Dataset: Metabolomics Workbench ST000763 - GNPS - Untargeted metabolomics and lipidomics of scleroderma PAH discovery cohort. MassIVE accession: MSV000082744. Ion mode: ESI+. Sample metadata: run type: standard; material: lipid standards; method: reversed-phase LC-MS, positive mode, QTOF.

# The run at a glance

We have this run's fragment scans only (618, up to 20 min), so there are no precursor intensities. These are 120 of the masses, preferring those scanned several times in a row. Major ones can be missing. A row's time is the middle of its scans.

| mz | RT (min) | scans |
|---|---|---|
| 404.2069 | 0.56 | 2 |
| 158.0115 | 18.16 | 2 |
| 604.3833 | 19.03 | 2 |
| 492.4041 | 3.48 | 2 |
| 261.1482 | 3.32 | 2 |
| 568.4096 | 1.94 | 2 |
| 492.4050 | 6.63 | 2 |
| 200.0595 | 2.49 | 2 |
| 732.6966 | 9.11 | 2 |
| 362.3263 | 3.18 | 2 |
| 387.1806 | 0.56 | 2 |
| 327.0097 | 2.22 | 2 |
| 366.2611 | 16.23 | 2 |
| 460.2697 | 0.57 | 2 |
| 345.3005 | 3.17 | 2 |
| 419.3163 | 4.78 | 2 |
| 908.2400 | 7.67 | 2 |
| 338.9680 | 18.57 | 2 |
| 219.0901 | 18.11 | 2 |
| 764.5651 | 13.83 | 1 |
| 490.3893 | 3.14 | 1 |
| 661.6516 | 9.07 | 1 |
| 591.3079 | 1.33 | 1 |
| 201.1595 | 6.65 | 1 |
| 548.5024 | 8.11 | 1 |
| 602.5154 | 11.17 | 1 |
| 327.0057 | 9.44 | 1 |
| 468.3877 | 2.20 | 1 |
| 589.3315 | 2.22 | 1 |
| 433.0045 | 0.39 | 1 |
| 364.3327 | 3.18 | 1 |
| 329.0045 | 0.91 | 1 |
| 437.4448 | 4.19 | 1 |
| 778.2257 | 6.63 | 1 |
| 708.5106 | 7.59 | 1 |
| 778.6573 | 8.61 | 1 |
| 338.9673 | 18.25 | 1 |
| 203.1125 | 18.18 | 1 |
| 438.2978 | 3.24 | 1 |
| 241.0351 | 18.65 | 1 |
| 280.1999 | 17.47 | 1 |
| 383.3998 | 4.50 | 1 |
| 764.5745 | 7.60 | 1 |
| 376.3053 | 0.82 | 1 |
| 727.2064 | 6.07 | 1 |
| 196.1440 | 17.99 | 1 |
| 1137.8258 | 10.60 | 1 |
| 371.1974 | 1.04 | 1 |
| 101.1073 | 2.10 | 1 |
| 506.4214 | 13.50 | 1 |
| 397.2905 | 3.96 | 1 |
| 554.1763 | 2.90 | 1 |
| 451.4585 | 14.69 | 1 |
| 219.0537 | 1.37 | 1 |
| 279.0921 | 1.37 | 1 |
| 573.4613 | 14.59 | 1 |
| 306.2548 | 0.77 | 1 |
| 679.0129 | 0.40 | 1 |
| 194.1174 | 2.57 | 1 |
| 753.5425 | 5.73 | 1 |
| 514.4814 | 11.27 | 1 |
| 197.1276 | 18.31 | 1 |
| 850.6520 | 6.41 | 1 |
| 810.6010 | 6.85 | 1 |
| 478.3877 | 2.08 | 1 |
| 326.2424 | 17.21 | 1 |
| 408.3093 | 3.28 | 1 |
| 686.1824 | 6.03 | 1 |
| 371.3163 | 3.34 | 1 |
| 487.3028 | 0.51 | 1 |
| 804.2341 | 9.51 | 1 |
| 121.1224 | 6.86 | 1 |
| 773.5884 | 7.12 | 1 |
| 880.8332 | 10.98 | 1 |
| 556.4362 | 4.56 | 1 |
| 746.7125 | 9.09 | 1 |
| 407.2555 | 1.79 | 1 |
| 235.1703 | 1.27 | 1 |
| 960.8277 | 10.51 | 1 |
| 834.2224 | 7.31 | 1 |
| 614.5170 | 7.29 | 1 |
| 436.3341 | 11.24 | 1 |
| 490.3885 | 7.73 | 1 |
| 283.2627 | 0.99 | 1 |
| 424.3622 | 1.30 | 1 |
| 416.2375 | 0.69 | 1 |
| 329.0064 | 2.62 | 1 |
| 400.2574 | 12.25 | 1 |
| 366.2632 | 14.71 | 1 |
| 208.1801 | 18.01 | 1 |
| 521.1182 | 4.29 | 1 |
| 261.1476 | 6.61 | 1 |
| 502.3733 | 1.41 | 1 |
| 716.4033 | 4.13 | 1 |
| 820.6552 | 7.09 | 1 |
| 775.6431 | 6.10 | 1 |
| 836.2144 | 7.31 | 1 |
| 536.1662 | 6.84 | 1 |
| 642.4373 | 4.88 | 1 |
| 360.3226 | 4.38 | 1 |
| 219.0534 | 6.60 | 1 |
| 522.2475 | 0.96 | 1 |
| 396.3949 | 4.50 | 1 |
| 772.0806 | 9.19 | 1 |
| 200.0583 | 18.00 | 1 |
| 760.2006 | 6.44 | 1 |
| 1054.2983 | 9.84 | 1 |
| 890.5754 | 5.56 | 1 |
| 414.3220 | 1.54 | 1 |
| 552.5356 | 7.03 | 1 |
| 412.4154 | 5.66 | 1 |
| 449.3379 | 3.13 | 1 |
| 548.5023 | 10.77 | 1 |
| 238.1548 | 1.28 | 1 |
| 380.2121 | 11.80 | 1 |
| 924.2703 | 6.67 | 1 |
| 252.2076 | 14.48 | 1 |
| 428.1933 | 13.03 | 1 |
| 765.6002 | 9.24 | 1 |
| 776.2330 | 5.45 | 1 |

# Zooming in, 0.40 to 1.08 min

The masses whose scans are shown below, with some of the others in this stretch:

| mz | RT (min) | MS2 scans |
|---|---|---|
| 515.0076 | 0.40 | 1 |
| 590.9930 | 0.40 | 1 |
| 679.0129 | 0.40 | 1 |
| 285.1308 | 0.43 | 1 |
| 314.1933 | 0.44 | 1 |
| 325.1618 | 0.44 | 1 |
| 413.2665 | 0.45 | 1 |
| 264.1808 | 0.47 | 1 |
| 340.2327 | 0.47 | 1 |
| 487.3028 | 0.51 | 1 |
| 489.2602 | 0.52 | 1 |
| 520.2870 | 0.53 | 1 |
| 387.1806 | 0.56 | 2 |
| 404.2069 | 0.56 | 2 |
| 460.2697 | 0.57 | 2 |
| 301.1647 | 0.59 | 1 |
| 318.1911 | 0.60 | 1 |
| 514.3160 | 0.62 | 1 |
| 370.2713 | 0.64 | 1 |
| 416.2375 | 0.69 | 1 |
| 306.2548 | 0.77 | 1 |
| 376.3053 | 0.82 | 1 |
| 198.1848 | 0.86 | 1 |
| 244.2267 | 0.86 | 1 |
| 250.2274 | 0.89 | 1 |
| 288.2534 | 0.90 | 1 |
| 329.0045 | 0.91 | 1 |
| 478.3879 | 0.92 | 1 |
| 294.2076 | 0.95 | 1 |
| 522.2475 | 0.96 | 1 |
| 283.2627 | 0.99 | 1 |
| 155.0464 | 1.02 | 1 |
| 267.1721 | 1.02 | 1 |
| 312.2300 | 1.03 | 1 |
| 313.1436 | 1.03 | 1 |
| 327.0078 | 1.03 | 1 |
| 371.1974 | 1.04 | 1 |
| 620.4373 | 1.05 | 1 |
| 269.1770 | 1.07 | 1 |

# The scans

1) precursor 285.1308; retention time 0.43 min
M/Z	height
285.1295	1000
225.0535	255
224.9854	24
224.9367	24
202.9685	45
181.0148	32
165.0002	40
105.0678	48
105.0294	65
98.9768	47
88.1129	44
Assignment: Losses from the precursor: C6H12O6 to 105.0678.

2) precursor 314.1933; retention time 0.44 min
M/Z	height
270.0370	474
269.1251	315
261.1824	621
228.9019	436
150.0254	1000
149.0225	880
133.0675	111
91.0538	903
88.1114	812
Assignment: Small ions: 91.0538 C7H7+, 88.1114 C5H14N+. Commonly read as 91.0538 (benzyl or tropylium), though other structures fit.

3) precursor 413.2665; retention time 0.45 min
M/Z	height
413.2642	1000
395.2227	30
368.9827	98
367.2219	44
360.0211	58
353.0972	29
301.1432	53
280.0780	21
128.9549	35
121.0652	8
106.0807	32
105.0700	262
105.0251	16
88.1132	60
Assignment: Tentative composition C24H38NaO4+. This ion alone may not settle the call.

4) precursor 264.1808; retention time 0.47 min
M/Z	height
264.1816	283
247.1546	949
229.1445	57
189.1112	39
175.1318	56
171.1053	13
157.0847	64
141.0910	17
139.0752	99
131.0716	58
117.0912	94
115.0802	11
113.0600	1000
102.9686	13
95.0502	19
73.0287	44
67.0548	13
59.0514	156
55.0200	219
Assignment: Ion C12H26NO5+, likely [M+NH4]+ of C12H22O5; structure open.
Peak formulas, by exact mass: 264.1816: C12H26NO5+ precursor; 247.1546: C12H23O5+ (NH3 lost); 229.1445: C12H21O4+ (H2O + NH3 lost); 139.0752: C8H11O2+; 117.0912: C6H13O2+; 113.0600: C6H9O2+; 73.0287: C3H5O2+

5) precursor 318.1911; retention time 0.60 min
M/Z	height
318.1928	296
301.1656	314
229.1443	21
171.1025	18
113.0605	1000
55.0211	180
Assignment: Precursor ion composition C15H28NO6+; no structure assigned.
Peak formulas, by exact mass: 318.1928: C15H28NO6+ precursor; 301.1656: C15H25O6+ (NH3 lost); 113.0605: C6H9O2+

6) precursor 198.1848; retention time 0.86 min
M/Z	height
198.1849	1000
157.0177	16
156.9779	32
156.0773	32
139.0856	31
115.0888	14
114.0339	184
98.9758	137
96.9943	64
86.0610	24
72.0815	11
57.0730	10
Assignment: Small ions: 86.0610 C4H8NO+, 72.0815 C4H10N+.

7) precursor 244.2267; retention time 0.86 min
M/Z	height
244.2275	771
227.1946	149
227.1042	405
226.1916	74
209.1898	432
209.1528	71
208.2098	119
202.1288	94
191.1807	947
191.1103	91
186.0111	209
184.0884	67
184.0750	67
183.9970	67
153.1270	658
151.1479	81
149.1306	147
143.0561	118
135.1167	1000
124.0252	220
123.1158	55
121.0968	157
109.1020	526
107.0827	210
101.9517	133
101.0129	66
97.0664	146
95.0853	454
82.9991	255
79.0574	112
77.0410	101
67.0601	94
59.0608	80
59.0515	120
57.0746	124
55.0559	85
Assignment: Losses from the precursor: H2O + NH3 to 209.1898.

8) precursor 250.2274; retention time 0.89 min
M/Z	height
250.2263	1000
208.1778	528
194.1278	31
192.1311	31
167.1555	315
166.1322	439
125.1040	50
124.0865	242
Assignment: Tentative composition C15H28N3+. A better scan would help confirm this.

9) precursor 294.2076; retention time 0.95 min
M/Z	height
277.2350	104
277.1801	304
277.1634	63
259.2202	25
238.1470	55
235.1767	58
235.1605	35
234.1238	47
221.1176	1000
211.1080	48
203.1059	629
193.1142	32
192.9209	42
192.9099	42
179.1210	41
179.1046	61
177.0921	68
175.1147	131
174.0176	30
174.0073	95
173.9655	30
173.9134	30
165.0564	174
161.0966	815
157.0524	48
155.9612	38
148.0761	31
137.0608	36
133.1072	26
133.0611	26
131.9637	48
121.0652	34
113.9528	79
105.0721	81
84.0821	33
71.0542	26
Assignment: Tentative formulas, best first: C17H28NO3+ 0.43.

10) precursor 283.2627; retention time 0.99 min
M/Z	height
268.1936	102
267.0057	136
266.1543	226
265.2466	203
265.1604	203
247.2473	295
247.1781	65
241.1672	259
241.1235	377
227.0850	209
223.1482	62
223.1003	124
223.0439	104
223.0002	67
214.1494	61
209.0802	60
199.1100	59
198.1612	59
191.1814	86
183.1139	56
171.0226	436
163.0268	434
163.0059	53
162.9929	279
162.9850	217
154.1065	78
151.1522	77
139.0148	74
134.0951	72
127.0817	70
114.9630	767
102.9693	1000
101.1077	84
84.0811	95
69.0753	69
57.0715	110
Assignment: Composition C18H35O2+; not identified further. A better scan would help confirm this. Much of the strong signal is not assigned to this ion.

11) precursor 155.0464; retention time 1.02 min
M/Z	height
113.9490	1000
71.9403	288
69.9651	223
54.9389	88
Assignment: Reads as inorganic or metal-containing ion.

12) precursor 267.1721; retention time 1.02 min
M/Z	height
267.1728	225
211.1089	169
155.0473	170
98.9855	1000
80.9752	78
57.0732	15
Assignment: Composition C12H28O4P+; not identified further. Possibly formed in the source.

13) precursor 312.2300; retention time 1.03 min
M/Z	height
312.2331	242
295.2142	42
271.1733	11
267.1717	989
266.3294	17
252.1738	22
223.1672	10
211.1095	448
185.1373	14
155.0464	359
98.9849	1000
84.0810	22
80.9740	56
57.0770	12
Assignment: Ion C14H35NO4P+, likely [M+NH4]+ of C14H31O4P; structure open.
Ranked candidates for C14H31O4P [M+NH4]+: dibutyl hexyl phosphate, CCCCCCOP(=O)(OCCCC)OCCCC 0.11; butyl ethyl octyl phosphate, CCCCCCCCOP(=O)(OCC)OCCCC 0.04; something else 0.85
Peak formulas, by exact mass: 312.2331: C14H35NO4P+ precursor; 267.1717: C12H28O4P+ (C2H7N lost); 211.1095: C8H20O4P+; 155.0464: C4H12O4P+; 98.9849: H4O4P+; 80.9740: H2O3P+

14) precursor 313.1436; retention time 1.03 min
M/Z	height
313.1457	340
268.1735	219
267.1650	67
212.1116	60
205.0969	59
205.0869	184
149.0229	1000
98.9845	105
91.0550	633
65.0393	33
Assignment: Likely Benzyl butyl phthalate, CCCCOC(=O)c1ccccc1C(=O)OCc1ccccc1 or a close isomer (C19H20O4, [M+H]+).
Peak formulas, by exact mass: 313.1457: C19H21O4+ precursor; 205.0869: C12H13O3+; 149.0229: C8H5O3+; 91.0550: C7H7+

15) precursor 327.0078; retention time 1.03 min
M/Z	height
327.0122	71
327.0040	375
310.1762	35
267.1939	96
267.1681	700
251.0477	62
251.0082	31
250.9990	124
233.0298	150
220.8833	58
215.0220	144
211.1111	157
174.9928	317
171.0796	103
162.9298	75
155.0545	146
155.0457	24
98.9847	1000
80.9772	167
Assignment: Tentative composition C9H19Cl3O4P+. A better scan would help confirm this.

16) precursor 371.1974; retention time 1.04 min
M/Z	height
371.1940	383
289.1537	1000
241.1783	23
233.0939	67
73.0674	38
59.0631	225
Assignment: Tentative composition C21H27N2O4+. A better scan would help confirm this.
Peak formulas, by exact mass: 371.1940: C21H27N2O4+ precursor; 289.1537: C16H21N2O3+ (C5H6O lost)

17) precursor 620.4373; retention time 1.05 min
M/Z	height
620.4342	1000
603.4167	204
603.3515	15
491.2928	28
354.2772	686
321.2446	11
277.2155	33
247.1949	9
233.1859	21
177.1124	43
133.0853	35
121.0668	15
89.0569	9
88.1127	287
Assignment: Composition C32H62NO10+; not identified further. A better scan would help confirm this.
Peak formulas, by exact mass: 620.4342: C32H62NO10+ precursor; 277.2155: C18H29O2+; 177.1124: C8H17O4+; 133.0853: C6H13O3+

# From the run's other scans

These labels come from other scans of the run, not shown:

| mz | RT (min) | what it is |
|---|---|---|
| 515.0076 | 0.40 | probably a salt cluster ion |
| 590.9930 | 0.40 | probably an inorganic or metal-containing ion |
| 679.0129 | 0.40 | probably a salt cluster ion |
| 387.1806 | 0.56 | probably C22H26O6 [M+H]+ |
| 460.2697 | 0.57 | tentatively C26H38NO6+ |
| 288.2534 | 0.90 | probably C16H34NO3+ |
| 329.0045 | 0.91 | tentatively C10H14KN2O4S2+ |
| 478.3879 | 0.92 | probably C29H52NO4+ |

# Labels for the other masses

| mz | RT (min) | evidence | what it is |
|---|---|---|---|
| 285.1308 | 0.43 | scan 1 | no label |
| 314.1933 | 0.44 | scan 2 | no label |
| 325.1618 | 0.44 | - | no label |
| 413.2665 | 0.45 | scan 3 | tentatively C24H38NaO4+ |
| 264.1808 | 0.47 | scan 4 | probably C12H22O5 [M+NH4]+ |
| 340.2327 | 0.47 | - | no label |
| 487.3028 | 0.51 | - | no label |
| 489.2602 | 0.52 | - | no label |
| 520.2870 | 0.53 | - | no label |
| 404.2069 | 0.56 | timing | probably [M+NH4]+ of the molecule that gives 387.1806 (C22H26O6) |
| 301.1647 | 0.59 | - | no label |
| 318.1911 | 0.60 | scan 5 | C15H28NO6+ |
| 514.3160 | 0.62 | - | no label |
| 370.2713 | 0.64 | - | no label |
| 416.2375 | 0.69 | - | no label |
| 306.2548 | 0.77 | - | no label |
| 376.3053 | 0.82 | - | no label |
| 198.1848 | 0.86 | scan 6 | no label |
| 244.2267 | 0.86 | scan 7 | no label |
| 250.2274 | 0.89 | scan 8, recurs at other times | tentatively C15H28N3+ (perhaps background, or a peak's tail) |
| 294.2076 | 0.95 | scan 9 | no label |
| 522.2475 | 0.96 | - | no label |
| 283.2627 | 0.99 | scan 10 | probably C18H35O2+ (the spectrum may be mixed) |
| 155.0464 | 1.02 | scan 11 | probably an inorganic or metal-containing ion |
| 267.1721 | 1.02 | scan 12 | probably C12H28O4P+ |
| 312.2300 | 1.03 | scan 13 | probably C14H31O4P [M+NH4]+ |
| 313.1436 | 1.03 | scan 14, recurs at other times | likely Benzyl butyl phthalate or an isomer, C19H20O4 [M+H]+, usually a lab contaminant (perhaps background, or a peak's tail) |
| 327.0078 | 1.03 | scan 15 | tentatively C9H19Cl3O4P+ |
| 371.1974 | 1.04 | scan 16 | tentatively C21H27N2O4+ |
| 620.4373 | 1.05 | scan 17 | probably C32H62NO10+ |
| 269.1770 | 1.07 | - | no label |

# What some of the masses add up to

- At 0.56 min, 2 masses probably come from one molecule, C22H26O6: 387.1806 [M+H]+ and 404.2069 [M+NH4]+.